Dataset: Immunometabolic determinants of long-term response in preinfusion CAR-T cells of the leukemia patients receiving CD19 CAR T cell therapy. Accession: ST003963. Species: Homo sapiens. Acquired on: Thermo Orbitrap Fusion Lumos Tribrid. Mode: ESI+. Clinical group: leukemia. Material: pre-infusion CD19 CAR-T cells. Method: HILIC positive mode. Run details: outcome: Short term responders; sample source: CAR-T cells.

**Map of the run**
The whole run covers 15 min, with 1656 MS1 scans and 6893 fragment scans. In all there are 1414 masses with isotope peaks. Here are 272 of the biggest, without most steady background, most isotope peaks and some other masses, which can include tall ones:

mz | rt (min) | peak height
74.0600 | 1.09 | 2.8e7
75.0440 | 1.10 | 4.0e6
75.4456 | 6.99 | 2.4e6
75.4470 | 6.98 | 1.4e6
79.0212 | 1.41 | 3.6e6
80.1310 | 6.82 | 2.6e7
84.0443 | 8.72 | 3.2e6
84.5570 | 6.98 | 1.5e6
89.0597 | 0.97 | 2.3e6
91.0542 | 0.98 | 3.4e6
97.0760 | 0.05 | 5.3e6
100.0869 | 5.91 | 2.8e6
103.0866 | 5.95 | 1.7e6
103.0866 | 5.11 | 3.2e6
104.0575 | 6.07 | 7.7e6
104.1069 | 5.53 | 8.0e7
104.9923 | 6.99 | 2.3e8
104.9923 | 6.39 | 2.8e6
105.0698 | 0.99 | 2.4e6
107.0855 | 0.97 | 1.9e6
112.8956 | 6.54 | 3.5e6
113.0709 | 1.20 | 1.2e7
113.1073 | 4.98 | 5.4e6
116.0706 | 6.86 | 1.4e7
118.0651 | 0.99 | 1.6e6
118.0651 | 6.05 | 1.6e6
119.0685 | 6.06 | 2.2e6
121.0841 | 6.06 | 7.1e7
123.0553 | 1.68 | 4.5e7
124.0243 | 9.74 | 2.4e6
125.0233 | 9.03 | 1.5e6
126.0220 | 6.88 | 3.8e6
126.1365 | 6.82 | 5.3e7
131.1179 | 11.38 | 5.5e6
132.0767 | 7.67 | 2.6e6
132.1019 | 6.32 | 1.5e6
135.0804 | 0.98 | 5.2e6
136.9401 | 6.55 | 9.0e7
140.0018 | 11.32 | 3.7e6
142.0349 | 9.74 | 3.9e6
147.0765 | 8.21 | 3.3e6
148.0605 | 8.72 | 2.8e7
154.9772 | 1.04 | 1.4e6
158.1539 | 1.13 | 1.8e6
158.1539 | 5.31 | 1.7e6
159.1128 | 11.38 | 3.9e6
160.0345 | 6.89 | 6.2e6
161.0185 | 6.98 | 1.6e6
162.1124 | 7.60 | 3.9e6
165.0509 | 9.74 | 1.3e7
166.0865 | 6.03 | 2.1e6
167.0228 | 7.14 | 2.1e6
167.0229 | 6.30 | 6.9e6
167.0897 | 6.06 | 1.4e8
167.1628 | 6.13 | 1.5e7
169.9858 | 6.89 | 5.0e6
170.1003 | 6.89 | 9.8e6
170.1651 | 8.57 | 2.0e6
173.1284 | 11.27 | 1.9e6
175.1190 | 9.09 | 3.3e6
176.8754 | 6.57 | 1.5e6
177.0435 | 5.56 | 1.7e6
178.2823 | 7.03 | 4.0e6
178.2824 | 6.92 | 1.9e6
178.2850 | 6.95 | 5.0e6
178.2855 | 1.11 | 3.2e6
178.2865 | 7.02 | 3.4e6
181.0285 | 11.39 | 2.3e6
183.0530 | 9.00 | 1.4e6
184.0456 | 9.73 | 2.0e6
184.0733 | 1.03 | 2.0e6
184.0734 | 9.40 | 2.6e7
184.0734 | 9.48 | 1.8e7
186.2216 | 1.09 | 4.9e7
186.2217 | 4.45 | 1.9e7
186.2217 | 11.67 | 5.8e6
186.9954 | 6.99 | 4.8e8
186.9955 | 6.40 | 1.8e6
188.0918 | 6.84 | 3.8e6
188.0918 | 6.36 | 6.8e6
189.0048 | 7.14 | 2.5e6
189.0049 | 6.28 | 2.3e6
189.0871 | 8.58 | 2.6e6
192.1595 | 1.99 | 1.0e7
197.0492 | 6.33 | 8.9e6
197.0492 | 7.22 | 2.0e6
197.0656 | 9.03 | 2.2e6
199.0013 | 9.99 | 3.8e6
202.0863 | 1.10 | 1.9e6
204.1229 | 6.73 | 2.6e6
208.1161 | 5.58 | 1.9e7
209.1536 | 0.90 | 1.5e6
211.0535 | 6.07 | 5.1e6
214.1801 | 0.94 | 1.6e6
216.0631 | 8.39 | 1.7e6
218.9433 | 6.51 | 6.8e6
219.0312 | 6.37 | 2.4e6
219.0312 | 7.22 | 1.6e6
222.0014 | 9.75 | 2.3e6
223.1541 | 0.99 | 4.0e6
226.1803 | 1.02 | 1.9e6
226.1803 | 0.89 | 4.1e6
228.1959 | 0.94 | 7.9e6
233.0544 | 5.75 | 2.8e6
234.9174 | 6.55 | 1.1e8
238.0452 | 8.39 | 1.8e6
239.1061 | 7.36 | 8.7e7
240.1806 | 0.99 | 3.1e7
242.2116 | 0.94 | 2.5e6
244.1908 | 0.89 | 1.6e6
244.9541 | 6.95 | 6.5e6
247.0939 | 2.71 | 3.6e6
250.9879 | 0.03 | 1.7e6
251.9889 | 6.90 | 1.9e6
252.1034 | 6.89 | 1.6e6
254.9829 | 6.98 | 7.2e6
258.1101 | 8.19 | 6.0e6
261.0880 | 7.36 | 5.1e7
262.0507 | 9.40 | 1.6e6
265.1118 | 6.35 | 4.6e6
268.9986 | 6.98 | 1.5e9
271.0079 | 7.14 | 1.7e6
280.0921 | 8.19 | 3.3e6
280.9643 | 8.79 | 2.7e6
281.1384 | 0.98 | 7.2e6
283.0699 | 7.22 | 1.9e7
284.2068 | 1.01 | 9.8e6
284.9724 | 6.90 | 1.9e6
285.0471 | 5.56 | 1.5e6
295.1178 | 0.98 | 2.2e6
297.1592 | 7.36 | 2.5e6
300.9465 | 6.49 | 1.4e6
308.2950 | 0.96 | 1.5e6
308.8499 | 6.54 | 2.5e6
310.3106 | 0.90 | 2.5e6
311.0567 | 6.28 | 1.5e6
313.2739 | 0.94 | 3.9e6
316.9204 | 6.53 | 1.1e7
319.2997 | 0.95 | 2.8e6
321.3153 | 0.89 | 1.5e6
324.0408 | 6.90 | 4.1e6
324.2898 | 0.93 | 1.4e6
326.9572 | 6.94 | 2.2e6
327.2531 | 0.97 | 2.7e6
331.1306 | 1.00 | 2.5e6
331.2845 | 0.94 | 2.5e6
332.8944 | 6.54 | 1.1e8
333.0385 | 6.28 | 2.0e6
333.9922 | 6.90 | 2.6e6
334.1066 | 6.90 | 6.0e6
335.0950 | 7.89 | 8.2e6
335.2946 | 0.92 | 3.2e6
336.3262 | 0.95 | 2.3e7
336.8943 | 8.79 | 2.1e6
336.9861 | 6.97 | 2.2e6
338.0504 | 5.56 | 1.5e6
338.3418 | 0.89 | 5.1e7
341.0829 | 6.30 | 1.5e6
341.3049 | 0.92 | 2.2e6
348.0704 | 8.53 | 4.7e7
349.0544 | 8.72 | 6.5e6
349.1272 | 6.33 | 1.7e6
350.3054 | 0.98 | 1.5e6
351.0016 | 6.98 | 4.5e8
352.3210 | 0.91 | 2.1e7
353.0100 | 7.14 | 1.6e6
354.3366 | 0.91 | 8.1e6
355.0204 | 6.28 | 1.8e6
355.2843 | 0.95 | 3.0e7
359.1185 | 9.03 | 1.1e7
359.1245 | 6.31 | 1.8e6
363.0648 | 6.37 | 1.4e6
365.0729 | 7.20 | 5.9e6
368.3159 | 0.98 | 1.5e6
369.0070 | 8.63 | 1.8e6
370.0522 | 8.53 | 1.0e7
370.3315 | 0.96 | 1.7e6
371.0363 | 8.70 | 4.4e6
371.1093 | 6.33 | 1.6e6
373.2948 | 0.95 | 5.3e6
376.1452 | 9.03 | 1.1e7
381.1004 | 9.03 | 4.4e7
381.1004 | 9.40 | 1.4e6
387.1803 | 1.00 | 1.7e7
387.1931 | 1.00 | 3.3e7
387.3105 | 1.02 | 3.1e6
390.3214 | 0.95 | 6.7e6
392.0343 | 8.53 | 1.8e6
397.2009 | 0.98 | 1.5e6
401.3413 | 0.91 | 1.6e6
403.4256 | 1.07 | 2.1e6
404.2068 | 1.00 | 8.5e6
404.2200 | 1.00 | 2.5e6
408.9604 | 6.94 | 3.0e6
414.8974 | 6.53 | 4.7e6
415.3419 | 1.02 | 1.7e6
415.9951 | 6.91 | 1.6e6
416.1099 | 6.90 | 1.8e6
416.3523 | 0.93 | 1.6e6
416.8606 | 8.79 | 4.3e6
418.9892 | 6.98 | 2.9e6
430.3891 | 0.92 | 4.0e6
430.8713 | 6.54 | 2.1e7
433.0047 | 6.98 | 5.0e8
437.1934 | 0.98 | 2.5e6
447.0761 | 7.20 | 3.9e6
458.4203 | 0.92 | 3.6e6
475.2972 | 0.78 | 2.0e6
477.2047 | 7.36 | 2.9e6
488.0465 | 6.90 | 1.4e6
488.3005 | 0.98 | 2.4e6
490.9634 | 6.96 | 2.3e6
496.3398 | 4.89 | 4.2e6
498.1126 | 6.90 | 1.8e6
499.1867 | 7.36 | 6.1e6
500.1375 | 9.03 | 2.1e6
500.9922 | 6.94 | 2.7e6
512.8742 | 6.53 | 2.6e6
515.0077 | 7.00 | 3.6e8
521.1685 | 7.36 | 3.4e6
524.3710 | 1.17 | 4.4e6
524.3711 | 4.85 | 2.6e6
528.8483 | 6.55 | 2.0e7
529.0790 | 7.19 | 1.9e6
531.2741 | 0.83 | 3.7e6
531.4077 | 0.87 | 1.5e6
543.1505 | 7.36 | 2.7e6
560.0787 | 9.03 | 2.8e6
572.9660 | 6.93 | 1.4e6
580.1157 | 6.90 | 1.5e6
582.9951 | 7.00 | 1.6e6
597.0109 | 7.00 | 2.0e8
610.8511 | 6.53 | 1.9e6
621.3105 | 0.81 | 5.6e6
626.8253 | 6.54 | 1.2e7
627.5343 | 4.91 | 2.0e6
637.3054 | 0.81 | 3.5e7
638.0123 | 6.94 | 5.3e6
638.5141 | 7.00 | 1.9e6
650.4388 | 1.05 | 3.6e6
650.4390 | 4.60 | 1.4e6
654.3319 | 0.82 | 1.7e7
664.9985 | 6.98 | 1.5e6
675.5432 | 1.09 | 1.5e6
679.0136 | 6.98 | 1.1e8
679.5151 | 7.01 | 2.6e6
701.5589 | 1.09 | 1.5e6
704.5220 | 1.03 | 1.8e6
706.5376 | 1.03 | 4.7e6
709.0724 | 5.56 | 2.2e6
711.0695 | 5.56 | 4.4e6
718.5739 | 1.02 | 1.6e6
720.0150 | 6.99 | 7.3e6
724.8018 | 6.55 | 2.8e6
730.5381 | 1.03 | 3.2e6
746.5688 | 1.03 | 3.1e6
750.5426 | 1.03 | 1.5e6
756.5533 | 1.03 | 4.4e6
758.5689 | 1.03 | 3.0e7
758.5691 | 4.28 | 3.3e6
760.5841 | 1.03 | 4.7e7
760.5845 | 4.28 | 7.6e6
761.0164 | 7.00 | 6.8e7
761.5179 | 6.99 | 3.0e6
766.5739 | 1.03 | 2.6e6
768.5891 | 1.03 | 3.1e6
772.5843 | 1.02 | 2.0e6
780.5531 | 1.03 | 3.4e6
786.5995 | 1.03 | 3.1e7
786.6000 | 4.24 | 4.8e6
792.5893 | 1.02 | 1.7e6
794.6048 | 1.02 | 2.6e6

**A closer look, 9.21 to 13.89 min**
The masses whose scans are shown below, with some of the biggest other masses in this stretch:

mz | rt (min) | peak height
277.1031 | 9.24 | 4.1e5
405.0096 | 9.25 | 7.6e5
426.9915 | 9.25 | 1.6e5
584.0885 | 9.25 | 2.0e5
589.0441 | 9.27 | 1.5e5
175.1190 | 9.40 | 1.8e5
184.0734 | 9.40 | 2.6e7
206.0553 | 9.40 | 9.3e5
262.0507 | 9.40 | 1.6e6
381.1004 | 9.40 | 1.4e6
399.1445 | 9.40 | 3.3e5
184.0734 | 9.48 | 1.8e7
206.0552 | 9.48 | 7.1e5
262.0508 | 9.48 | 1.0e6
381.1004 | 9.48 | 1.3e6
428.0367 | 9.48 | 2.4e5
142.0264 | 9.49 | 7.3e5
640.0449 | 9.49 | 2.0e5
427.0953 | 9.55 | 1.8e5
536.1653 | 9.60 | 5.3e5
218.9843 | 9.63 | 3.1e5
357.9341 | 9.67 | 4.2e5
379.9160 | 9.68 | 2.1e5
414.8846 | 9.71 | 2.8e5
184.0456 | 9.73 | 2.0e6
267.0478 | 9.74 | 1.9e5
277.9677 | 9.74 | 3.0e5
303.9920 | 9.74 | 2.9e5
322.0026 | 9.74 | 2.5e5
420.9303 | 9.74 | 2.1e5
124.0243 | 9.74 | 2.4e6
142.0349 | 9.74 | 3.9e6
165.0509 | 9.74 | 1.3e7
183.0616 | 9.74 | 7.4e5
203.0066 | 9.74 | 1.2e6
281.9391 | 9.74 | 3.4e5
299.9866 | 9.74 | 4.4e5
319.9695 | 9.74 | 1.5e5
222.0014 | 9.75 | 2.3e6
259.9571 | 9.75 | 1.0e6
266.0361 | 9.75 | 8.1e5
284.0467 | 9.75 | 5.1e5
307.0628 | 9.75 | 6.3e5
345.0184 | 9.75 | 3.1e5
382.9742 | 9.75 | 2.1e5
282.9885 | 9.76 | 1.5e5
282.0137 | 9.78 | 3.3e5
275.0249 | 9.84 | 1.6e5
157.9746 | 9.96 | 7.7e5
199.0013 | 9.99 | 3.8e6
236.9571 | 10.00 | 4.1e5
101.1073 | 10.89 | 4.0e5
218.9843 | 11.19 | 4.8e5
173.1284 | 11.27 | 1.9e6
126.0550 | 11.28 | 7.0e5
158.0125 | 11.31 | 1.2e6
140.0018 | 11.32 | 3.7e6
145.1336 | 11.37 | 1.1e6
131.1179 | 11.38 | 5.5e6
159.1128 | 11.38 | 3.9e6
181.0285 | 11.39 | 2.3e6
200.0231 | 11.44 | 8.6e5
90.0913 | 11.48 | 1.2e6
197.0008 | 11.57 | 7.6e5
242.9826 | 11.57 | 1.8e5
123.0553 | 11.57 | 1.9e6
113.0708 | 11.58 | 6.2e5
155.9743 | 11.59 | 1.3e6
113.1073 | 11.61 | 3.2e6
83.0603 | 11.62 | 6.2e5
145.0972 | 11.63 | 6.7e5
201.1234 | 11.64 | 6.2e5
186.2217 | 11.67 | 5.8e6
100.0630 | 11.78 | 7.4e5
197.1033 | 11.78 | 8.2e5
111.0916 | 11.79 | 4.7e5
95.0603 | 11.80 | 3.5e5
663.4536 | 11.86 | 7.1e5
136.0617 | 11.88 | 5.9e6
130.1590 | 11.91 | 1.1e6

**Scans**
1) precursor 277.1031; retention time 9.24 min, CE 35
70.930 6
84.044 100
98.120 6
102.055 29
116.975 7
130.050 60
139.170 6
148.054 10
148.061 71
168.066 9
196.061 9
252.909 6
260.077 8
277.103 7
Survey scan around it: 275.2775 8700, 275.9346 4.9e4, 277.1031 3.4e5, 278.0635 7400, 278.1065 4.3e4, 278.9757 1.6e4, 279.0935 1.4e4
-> Tentatively .gamma.-Glutamyl-L-glutamic Acid, NC(CCC(=O)NC(CCC(=O)O)C(=O)O)C(=O)O (C10H16N2O7, [M+H]+). (p = 0.54). Class: Carboxylic acids and derivatives.
Annotated peaks:
- 84.044 C4H6NO+
- 102.055 C4H8NO2+
- 130.050 C5H8NO3+
- 148.061 C5H10NO4+
- 168.066 C8H10NO3+
- 196.061 C9H10NO4+
- 260.077 C10H14NO7+ (loss of NH3)
- 277.103 precursor
Ranked candidates for C10H16N2O7 [M+H]+:
- .gamma.-Glutamyl-L-glutamic Acid, NC(CCC(=O)NC(CCC(=O)O)C(=O)O)C(=O)O: 0.54
- Glu-glu, NC(CCC(=O)O)C(=O)NC(CCC(=O)O)C(=O)O: 0.05
- none of these: 0.41

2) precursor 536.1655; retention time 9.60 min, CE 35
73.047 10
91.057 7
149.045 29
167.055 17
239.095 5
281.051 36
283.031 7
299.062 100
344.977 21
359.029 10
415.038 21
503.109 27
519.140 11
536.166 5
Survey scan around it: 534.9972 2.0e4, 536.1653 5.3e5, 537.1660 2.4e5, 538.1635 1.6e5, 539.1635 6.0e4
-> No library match. No formula scored well. Neutral losses: NH3 to 519.140. Low-mass fragments fit 149.045 C5H9O5+.

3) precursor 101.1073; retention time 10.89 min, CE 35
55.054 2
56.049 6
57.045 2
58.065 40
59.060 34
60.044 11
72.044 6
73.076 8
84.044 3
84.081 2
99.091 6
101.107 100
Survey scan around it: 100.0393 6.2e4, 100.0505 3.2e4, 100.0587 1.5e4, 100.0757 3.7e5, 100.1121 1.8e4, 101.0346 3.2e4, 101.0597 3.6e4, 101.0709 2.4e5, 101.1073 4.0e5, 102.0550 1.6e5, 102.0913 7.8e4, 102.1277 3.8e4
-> C5H13N2+; most likely C5H12N2 as [M+H]+. No structure assigned. (p = 1.00).
Annotated peaks:
- 55.054 C4H7+ (loss of CH6N2)
- 56.049 C3H6N+ (loss of C2H7N)
- 58.065 C3H8N+ (loss of C2H5N)
- 59.060 C2H7N2+ (loss of C3H6)
- 73.076 C3H9N2+ (loss of C2H4)
- 84.081 C5H10N+ (loss of NH3)
- 101.107 precursor
Ranked candidates for C5H12N2 [M+H]+:
- N-Methylpiperazine, CN1CCNCC1: 0.19
- 1,4-Diazacycloheptane, C1CNCCNC1: 0.06
- none of these: 0.75

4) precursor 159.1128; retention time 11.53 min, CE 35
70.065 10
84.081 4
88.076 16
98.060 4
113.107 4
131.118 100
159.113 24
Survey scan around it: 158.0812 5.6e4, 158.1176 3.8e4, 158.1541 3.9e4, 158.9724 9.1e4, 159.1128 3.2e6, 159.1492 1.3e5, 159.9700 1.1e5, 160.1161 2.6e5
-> [M+H]+ of C7H14N2O2, probably 4-(2-hydroxyethyl)piperazine-1-carbaldehyde, O=CN1CCN(CCO)CC1. (p = 0.74).
Annotated peaks:
- 70.065 C4H8N+ (loss of C3H7NO2)
- 84.081 C5H10N+ (loss of C2H5NO2)
- 88.076 C4H10NO+ (loss of C3H5NO)
- 98.060 C5H8NO+ (loss of C2H7NO)
- 113.107 C6H13N2+ (loss of CH2O2)
- 131.118 C6H15N2O+ (loss of CO)
- 159.113 precursor
Ranked candidates for C7H14N2O2 [M+H]+:
- 4-(2-hydroxyethyl)piperazine-1-carbaldehyde, O=CN1CCN(CCO)CC1: 0.74
- 1-(2-hydroxyethyl)-3-methylpiperazin-2-one, CC1NCCN(CCO)C1=O: 0.03
- none of these: 0.23

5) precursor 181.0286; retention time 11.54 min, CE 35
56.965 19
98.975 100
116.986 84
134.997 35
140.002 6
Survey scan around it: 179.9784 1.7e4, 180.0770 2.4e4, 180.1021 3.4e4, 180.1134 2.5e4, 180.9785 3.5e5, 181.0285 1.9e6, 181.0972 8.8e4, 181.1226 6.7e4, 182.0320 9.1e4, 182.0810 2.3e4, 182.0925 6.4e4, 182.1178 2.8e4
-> Reads as inorganic or metal-containing ion. (p = 0.80)

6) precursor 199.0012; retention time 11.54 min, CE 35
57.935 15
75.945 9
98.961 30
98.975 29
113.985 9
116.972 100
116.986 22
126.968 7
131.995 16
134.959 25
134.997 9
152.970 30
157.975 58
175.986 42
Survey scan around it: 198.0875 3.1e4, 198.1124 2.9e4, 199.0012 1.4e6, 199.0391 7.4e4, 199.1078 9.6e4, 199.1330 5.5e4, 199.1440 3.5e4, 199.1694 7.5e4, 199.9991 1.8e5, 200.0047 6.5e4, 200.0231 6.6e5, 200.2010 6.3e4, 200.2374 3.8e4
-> Reads as inorganic or metal-containing ion. (p = 0.80)

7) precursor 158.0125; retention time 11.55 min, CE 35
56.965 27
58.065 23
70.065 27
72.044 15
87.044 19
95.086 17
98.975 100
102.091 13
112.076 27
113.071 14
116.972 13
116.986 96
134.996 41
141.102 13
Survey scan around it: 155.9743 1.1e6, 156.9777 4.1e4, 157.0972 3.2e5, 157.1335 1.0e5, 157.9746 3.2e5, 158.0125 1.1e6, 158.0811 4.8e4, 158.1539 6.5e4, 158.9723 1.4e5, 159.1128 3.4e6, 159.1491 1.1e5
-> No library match. No formula scored well.

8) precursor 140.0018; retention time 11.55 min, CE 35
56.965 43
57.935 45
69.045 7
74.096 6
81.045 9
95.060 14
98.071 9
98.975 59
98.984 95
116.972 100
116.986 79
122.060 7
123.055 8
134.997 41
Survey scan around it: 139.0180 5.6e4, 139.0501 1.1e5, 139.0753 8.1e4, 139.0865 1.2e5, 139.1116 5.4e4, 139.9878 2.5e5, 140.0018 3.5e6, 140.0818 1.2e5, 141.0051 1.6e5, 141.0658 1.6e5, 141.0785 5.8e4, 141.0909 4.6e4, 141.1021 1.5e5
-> Reads as inorganic or metal-containing ion. (p = 0.80)

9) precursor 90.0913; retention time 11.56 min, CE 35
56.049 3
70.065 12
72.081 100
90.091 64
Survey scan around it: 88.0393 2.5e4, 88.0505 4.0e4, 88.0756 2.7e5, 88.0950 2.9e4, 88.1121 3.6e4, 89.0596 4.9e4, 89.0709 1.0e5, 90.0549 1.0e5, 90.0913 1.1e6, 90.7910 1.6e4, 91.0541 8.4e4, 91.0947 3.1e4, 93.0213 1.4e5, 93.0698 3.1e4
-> Tentatively Dimethylethanolamine, CN(C)CCO (C4H11NO, [M+H]+). (p = 0.67).
Annotated peaks:
- 72.081 C4H10N+ (loss of H2O)
- 90.091 precursor
Ranked candidates for C4H11NO [M+H]+:
- Dimethylethanolamine, CN(C)CCO: 0.67
- none of these: 0.33

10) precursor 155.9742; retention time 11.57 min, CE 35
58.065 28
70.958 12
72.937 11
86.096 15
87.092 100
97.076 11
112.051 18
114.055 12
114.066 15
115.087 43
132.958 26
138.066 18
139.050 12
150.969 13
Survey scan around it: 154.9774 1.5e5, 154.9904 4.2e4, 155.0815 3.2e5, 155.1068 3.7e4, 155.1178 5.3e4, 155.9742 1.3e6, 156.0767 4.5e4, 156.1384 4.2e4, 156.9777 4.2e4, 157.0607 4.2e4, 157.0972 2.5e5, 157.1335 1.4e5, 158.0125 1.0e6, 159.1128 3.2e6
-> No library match. No formula scored well.

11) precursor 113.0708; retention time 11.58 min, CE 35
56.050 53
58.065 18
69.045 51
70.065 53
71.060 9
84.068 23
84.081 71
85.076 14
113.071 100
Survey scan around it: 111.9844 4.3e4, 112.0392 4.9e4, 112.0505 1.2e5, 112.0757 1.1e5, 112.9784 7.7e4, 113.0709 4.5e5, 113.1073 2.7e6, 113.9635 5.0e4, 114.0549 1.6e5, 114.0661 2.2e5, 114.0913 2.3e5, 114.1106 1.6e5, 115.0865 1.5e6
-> The ion is C5H9N2O+. (p = 1.00) The spectrum may be mixed.
Annotated peaks:
- 56.050 C3H6N+ (loss of C2H3NO)
- 58.065 C3H8N+ (loss of C2HNO)
- 69.045 C3H5N2+ (loss of C2H4O)
- 70.065 C4H8N+ (loss of HNCO)
- 71.060 C3H7N2+ (loss of C2H2O)
- 85.076 C4H9N2+ (loss of CO)
- 113.071 precursor

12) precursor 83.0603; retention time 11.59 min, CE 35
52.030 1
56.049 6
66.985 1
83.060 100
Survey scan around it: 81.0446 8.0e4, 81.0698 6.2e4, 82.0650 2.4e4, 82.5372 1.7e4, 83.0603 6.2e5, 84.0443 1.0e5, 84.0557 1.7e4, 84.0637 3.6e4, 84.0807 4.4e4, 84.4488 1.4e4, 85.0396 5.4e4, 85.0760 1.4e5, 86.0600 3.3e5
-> C4H7N2+; most likely C4H6N2 as [M+H]+. No structure assigned. (p = 0.81).
Annotated peaks:
- 56.049 C3H6N+ (loss of HCN)
- 83.060 precursor
Ranked candidates for C4H6N2 [M+H]+:
- Fomepizole, Cc1cn[nH]c1: 0.24
- 1-Methylimidazole, Cn1ccnc1: 0.10
- 4-methylimidazole, Cc1cnc[nH]1: 0.04
- none of these: 0.62

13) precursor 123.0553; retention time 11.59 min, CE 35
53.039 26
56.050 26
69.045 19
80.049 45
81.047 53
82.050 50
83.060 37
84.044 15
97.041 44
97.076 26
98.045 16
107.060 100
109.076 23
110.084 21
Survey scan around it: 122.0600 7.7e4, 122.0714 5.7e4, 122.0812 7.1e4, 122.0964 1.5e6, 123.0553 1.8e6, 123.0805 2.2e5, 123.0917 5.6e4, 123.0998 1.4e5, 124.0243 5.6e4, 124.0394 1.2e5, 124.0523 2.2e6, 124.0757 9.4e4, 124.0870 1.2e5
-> The ion is C6H7N2O+.

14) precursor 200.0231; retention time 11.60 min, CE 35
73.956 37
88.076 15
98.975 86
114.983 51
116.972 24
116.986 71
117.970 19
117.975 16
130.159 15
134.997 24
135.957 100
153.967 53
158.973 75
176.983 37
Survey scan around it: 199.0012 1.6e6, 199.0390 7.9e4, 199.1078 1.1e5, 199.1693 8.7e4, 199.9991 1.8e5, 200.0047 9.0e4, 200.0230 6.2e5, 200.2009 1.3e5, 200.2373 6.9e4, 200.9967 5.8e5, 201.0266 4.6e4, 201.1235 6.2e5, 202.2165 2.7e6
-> Reads as inorganic or metal-containing ion. (p = 0.80) The spectrum may be mixed.

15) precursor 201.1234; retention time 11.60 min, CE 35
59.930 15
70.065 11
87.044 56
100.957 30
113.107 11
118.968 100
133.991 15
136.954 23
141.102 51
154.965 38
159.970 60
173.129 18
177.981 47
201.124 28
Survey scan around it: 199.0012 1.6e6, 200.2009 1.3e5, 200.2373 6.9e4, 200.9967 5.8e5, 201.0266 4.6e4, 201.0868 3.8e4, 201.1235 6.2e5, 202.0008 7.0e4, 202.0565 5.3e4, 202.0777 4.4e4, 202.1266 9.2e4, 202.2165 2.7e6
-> Ion formula probably C9H17N2O3+. Much of the strong signal is not assigned to this ion. The spectrum may be mixed.

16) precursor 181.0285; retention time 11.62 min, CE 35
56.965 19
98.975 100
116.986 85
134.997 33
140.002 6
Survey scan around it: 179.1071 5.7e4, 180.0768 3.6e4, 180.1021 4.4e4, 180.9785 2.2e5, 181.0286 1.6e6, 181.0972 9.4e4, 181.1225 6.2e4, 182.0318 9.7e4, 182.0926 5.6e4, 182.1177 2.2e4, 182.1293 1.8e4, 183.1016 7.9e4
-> Reads as inorganic or metal-containing ion. (p = 0.80)

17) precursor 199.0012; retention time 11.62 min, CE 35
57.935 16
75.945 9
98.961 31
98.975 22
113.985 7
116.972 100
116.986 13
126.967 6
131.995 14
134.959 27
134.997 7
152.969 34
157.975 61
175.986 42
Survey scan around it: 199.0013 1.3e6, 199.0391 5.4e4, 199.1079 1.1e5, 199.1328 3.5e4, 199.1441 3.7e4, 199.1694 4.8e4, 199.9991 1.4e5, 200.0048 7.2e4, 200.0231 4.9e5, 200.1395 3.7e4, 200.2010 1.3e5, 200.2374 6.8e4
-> Reads as inorganic or metal-containing ion. (p = 0.80)

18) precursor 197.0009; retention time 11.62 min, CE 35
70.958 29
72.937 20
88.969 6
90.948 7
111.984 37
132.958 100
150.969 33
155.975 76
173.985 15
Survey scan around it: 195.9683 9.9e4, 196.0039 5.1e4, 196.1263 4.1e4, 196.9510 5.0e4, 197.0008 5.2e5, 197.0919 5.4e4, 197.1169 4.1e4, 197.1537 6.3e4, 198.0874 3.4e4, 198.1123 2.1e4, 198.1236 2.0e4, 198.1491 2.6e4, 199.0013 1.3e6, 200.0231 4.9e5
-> Reads as inorganic or metal-containing ion. (p = 0.80)

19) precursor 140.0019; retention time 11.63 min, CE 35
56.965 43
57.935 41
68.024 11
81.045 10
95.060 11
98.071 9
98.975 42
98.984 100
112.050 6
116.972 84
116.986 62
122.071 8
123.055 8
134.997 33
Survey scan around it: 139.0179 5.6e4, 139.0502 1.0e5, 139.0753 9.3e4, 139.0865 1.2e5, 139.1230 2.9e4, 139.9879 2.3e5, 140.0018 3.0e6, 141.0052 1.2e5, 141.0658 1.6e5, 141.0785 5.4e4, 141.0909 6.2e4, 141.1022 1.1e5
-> Reads as inorganic or metal-containing ion. (p = 0.80)

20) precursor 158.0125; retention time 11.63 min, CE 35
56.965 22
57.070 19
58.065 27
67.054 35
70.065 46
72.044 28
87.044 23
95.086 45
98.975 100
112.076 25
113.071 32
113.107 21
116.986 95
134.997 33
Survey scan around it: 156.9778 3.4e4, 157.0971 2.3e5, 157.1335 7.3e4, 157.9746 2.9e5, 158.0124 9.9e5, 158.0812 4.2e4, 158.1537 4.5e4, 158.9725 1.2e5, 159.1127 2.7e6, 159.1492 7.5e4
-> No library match. No formula scored well.

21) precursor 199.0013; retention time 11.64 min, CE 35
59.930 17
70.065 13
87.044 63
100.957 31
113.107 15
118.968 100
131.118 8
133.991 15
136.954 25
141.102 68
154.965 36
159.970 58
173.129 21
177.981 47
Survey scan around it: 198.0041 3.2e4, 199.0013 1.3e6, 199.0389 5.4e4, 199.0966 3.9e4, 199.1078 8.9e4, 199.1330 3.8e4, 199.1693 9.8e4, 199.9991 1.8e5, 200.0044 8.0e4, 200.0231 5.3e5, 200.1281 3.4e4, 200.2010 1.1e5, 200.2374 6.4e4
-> Reads as inorganic or metal-containing ion. This scan alone may not settle the call. (p = 0.78)

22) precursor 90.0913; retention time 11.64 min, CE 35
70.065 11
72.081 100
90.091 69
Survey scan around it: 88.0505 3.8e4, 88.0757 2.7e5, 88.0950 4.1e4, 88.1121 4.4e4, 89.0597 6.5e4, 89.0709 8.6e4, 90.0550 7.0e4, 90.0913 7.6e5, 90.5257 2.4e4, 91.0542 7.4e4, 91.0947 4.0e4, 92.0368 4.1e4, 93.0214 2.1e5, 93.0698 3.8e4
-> Tentatively Dimethylethanolamine, CN(C)CCO (C4H11NO, [M+H]+). (p = 0.67). Class: Organonitrogen compounds.
Annotated peaks:
- 72.081 C4H10N+ (loss of H2O)
- 90.091 precursor
Ranked candidates for C4H11NO [M+H]+:
- Dimethylethanolamine, CN(C)CCO: 0.67
- none of these: 0.33

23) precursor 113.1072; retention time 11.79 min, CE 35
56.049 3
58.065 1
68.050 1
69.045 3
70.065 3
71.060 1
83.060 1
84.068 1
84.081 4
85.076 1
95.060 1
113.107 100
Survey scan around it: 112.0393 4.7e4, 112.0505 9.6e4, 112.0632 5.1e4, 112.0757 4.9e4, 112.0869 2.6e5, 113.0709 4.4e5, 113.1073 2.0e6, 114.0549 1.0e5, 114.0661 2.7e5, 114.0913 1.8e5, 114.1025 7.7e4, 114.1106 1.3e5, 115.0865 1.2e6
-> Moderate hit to 1,4-Diazabicyclo[2.2.2]octane, C1CN2CCN1CC2; C6H12N2 as [M+H]+. The formula is firmer than the structure.
Annotated peaks:
- 56.049 C3H6N+ (loss of C3H7N)
- 58.065 C3H8N+ (loss of C3H5N)
- 70.065 C4H8N+ (loss of C2H5N)
- 84.081 C5H10N+ (loss of CH3N)
- 113.107 precursor

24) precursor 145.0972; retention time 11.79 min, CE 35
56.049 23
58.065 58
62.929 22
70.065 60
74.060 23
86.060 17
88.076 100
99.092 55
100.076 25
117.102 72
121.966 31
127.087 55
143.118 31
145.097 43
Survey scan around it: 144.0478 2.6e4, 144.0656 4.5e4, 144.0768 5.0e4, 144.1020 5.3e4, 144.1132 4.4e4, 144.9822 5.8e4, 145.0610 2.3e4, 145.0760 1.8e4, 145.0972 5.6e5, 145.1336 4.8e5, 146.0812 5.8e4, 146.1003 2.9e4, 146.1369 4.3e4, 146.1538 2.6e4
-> C6H13N2O2+; most likely C6H12N2O2 as [M+H]+. No structure assigned. (p = 0.97). Class: Carboxylic acids and derivatives.
Annotated peaks:
- 56.049 C3H6N+ (loss of C3H7NO2)
- 58.065 C3H8N+ (loss of C3H5NO2)
- 70.065 C4H8N+ (loss of C2H5NO2)
- 74.060 C3H8NO+ (loss of C3H5NO)
- 86.060 C4H8NO+ (loss of C2H5NO)
- 88.076 C4H10NO+ (loss of C2H3NO)
- 99.092 C5H11N2+ (loss of CH2O2)
- 100.076 C5H10NO+ (loss of CH3NO)
- 117.102 C5H13N2O+ (loss of CO)
- 127.087 C6H11N2O+ (loss of H2O)
- 145.097 precursor
Ranked candidates for C6H12N2O2 [M+H]+:
- 1-(2-hydroxyethyl)piperazin-2-one, O=C1CNCCN1CCO: 0.34
- 4-(2-hydroxyethyl)piperazin-2-one, O=C1CN(CCO)CCN1: 0.10
- none of these: 0.56

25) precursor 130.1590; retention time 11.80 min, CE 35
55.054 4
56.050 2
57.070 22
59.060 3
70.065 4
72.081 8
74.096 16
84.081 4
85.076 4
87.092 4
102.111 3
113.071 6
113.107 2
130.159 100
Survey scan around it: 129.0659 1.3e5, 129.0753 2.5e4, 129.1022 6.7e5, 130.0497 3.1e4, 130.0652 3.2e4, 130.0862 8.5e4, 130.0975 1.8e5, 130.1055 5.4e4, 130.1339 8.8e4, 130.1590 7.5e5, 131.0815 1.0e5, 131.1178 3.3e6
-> The ion is C8H20N+. Possibly formed in the source. (p = 0.99).
Annotated peaks:
- 55.054 C4H7+
- 57.070 C4H9+ (loss of C4H11N)
- 72.081 C4H10N+ (loss of C4H10)
- 74.096 C4H12N+ (loss of C4H8)
- 130.159 precursor

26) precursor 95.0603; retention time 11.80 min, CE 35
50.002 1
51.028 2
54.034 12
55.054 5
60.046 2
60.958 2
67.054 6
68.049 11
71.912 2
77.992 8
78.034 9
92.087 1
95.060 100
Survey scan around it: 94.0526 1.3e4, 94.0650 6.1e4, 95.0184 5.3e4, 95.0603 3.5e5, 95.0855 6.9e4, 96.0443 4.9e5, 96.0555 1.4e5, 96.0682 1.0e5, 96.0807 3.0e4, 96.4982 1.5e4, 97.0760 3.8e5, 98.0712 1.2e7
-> The ion is C5H7N2+. (p = 1.00).
Annotated peaks:
- 50.002 C3N+ (loss of C2H7N)
- 54.034 C3H4N+ (loss of C2H3N)
- 55.054 C4H7+ (loss of CN2)
- 68.049 C4H6N+ (loss of HCN)
- 78.034 C5H4N+ (loss of NH3)
- 95.060 precursor

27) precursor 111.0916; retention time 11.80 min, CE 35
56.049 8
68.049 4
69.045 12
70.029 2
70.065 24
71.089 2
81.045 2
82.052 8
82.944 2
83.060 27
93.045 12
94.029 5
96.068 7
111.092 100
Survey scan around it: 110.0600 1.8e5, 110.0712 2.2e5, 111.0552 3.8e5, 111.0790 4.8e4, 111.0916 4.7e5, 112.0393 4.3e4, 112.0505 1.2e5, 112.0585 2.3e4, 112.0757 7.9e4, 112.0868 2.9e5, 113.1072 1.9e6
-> The ion is C6H11N2+. (p = 0.99).
Annotated peaks:
- 56.049 C3H6N+ (loss of C3H5N)
- 68.049 C4H6N+ (loss of C2H5N)
- 69.045 C3H5N2+ (loss of C3H6)
- 70.065 C4H8N+ (loss of C2H3N)
- 81.045 C4H5N2+ (loss of C2H6)
- 83.060 C4H7N2+ (loss of C2H4)
- 111.092 precursor

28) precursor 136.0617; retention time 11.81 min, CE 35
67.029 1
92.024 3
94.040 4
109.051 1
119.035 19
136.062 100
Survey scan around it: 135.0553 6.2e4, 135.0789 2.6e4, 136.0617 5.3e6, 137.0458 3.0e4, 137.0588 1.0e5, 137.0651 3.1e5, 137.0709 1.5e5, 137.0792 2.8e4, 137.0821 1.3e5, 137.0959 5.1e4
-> Putatively Adenine (C5H5N5, [M+H]+): Nc1ncnc2[nH]cnc12 Stereochemistry is not determined.
Annotated peaks:
- 67.029 C3H3N2+ (loss of C2H3N3)
- 92.024 C4H2N3+ (loss of CH4N2)
- 94.040 C4H4N3+ (loss of CH2N2)
- 109.051 C4H5N4+ (loss of HCN)
- 119.035 C5H3N4+ (loss of NH3)
- 136.062 precursor

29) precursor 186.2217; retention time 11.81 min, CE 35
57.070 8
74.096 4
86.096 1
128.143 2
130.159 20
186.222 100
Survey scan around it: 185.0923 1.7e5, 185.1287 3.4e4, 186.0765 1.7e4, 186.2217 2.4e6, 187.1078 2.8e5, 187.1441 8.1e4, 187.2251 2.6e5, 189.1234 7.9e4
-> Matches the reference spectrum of Tributylamine. Formula C12H27N, ion [M+H]+, structure CCCCN(CCCC)CCCC.
Annotated peaks:
- 57.070 C4H9+
- 74.096 C4H12N+
- 86.096 C5H12N+
- 128.143 C8H18N+ (loss of C4H10)
- 130.159 C8H20N+ (loss of C4H8)
- 186.222 precursor

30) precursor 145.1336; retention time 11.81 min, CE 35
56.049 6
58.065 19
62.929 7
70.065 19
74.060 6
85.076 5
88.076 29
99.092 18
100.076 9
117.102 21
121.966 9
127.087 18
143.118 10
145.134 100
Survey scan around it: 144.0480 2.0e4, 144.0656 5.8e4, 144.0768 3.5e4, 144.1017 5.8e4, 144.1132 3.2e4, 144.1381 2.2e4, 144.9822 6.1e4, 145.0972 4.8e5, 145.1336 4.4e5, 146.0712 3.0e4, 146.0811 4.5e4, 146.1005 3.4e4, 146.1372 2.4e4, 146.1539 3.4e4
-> C7H17N2O+; most likely C7H16N2O as [M+H]+. No structure assigned. (p = 0.99).
Annotated peaks:
- 56.049 C3H6N+ (loss of C4H11NO)
- 58.065 C3H8N+ (loss of C4H9NO)
- 70.065 C4H8N+ (loss of C3H9NO)
- 74.060 C3H8NO+ (loss of C4H9N)
- 85.076 C4H9N2+ (loss of C3H8O)
- 88.076 C4H10NO+ (loss of C3H7N)
- 99.092 C5H11N2+ (loss of C2H6O)
- 100.076 C5H10NO+ (loss of C2H7N)
- 117.102 C5H13N2O+ (loss of C2H4)
- 145.134 precursor
Ranked candidates for C7H16N2O [M+H]+:
- 2-(4-methylpiperazin-1-yl)ethanol, CN1CCN(CCO)CC1: 0.50
- 2-(1,4-diazepan-1-yl)ethanol, OCCN1CCCNCC1: 0.09
- none of these: 0.41

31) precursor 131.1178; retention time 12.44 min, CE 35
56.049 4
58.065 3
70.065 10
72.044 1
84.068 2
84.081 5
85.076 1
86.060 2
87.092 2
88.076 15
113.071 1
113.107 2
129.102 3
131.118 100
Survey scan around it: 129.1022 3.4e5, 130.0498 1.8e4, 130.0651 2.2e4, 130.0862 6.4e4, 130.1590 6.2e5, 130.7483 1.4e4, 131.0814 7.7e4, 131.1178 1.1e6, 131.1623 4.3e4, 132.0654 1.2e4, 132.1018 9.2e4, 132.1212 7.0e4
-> This mass peaks at the same time as that of scan 4, which has this ion among its fragments, so it may be a piece broken off in the ion source. Going by this scan only: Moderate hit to 1-Piperazineethanol, N1CCN(CCO)CC1; C6H14N2O as [M+H]+. The formula is firmer than the structure.
Annotated peaks:
- 56.049 C3H6N+ (loss of C3H9NO)
- 58.065 C3H8N+ (loss of C3H7NO)
- 70.065 C4H8N+ (loss of C2H7NO)
- 84.081 C5H10N+ (loss of CH5NO)
- 88.076 C4H10NO+ (loss of C2H5N)
- 113.107 C6H13N2+ (loss of H2O)
- 131.118 precursor

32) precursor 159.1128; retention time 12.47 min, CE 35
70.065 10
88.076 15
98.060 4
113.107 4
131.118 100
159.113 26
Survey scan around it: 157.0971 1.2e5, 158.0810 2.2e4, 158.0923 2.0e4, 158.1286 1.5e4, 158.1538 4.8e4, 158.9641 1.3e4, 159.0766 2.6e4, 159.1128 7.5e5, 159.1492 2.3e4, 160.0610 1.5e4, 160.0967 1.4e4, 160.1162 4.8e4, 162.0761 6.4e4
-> The ion is C7H15N2O2+. (p = 1.00). Class: Diazinanes.
Annotated peaks:
- 70.065 C4H8N+ (loss of C3H7NO2)
- 88.076 C4H10NO+ (loss of C3H5NO)
- 98.060 C5H8NO+ (loss of C2H7NO)
- 131.118 C6H15N2O+ (loss of CO)
- 159.113 precursor

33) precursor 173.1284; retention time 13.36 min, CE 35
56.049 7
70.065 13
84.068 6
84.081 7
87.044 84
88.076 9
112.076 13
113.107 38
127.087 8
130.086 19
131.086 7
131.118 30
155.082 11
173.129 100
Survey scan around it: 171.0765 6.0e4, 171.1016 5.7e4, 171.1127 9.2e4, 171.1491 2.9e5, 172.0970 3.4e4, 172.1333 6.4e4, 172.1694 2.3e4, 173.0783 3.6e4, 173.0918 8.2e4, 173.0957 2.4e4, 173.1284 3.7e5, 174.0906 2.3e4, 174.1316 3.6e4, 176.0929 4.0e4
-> Tentatively 1-[4-(2-hydroxyethyl)piperazin-1-yl]ethanone, CC(=O)N1CCN(CCO)CC1 or a related isomer (C8H16N2O2, [M+H]+). (p = 0.51).
Annotated peaks:
- 56.049 C3H6N+
- 70.065 C4H8N+
- 84.081 C5H10N+ (loss of C3H7NO2)
- 87.044 C4H7O2+ (loss of C4H10N2)
- 88.076 C4H10NO+ (loss of C4H7NO)
- 112.076 C6H10NO+ (loss of C2H7NO)
- 113.107 C6H13N2+ (loss of C2H4O2)
- 127.087 C6H11N2O+ (loss of C2H6O)
- 130.086 C6H12NO2+ (loss of C2H5N)
- 131.118 C6H15N2O+ (loss of C2H2O)
- 173.129 precursor
Ranked candidates for C8H16N2O2 [M+H]+:
- 1-[4-(2-hydroxyethyl)piperazin-1-yl]ethanone, CC(=O)N1CCN(CCO)CC1: 0.40
- 2-piperazin-1-ylethyl acetate, CC(=O)OCCN1CCNCC1: 0.11
- none of these: 0.49

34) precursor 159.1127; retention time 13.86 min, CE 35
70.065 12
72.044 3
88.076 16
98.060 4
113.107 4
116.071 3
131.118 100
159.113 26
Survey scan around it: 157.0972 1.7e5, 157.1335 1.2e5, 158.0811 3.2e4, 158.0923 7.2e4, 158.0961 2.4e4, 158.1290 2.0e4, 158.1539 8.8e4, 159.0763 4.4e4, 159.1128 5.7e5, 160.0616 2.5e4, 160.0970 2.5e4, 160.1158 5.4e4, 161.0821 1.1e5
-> [M+H]+ of C7H14N2O2, probably 4-(2-hydroxyethyl)piperazine-1-carbaldehyde, O=CN1CCN(CCO)CC1. (p = 0.74). Class: Diazinanes.
Annotated peaks:
- 70.065 C4H8N+ (loss of C3H7NO2)
- 88.076 C4H10NO+ (loss of C3H5NO)
- 98.060 C5H8NO+ (loss of C2H7NO)
- 131.118 C6H15N2O+ (loss of CO)
- 159.113 precursor
Ranked candidates for C7H14N2O2 [M+H]+:
- 4-(2-hydroxyethyl)piperazine-1-carbaldehyde, O=CN1CCN(CCO)CC1: 0.74
- 1-(2-hydroxyethyl)-3-methylpiperazin-2-one, CC1NCCN(CCO)C1=O: 0.03
- none of these: 0.23

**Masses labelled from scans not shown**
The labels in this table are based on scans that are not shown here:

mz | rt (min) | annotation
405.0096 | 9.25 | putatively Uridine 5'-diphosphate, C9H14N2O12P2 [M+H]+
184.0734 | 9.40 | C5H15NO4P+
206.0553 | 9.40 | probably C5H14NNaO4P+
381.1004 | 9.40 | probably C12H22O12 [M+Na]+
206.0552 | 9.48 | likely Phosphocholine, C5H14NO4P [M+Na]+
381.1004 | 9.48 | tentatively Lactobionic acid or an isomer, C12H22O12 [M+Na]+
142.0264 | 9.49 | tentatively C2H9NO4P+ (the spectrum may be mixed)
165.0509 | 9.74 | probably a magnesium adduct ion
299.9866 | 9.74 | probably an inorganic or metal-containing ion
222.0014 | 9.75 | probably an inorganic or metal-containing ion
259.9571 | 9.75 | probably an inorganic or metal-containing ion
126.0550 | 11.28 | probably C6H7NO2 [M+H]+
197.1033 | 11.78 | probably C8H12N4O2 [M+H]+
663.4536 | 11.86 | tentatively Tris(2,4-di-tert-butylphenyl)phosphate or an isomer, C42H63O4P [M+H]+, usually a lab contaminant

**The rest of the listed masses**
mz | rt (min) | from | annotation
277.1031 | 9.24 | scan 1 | tentatively .gamma.-Glutamyl-L-glutamic Acid, C10H16N2O7 [M+H]+
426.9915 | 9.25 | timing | probably [M+Na]+ of the molecule that gives 405.0096 (putatively Uridine 5'-diphosphate)
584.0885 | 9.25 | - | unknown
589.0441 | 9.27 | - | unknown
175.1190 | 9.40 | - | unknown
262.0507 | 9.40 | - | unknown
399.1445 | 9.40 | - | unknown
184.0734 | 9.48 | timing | probably [M+H]+ of the molecule that gives 206.0552 (likely Phosphocholine)
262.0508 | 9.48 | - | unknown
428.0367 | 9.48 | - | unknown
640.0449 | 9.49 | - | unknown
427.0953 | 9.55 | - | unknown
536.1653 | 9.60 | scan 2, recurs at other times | unknown (perhaps background, or a peak's tail)
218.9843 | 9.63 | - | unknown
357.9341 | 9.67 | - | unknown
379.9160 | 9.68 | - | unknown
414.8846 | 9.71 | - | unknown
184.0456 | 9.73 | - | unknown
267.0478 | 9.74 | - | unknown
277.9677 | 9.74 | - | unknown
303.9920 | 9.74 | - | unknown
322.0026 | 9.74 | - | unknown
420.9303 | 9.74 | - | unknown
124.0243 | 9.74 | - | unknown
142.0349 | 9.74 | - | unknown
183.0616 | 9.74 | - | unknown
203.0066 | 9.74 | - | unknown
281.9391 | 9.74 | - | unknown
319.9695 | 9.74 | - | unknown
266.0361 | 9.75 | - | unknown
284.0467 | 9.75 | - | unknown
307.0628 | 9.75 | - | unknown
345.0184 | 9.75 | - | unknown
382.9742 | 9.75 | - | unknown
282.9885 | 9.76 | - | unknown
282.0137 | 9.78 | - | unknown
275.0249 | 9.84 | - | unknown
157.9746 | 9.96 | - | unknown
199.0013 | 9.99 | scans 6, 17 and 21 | probably an inorganic or metal-containing ion
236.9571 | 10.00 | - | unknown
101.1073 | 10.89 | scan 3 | probably C5H12N2 [M+H]+
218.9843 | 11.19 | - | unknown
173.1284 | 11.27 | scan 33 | tentatively 1-[4-(2-hydroxyethyl)piperazin-1-yl]ethanone or an isomer, C8H16N2O2 [M+H]+
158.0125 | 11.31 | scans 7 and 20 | unknown
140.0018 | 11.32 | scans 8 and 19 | probably an inorganic or metal-containing ion
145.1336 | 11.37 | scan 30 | probably C7H16N2O [M+H]+
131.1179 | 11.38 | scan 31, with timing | tentatively 1-Piperazineethanol or an isomer, C6H14N2O [M+H]+, usually a lab contaminant, though it may just be an in-source fragment of the molecule that gives 159.1128 (likely 4-(2-hydroxyethyl)piperazine-1-carbaldehyde), usually a lab contaminant
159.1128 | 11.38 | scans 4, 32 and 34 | likely 4-(2-hydroxyethyl)piperazine-1-carbaldehyde, C7H14N2O2 [M+H]+, usually a lab contaminant
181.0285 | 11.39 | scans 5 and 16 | probably an inorganic or metal-containing ion
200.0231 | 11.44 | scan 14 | probably an inorganic or metal-containing ion
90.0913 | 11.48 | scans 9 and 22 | tentatively Dimethylethanolamine, C4H11NO [M+H]+
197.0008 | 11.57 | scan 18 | probably an inorganic or metal-containing ion
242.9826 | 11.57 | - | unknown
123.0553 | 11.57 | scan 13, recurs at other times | probably C6H7N2O+ (perhaps background, or a peak's tail)
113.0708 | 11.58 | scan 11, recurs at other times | C5H9N2O+ (the spectrum may be mixed) (perhaps background, or a peak's tail)
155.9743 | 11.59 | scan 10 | unknown
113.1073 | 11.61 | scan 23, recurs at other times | tentatively 1,4-Diazabicyclo[2.2.2]octane or an isomer, C6H12N2 [M+H]+, usually a lab contaminant (perhaps background, or a peak's tail)
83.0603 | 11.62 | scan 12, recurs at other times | probably C4H6N2 [M+H]+ (perhaps background, or a peak's tail)
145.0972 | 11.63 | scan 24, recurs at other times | probably C6H12N2O2 [M+H]+ (perhaps background, or a peak's tail)
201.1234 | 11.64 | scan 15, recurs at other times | tentatively C9H17N2O3+ (the spectrum may be mixed) (perhaps background, or a peak's tail)
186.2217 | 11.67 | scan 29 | putatively Tributylamine, C12H27N [M+H]+, usually a lab contaminant
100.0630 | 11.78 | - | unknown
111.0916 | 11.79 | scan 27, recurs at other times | C6H11N2+ (perhaps background, or a peak's tail)
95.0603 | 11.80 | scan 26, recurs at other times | C5H7N2+ (perhaps background, or a peak's tail)
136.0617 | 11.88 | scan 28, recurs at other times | putatively Adenine, C5H5N5 [M+H]+ (perhaps background, or a peak's tail)
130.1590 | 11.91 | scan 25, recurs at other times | C8H20N+ (perhaps background, or a peak's tail)

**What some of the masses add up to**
- At 9.25 min, 2 masses probably come from one molecule, putatively Uridine 5'-diphosphate (C9H14N2O12P2): 405.0096 [M+H]+ and 426.9915 [M+Na]+.
- At 9.48 min, 2 masses probably come from one molecule, likely Phosphocholine (C5H14NO4P): 206.0552 [M+Na]+ and 184.0734 [M+H]+.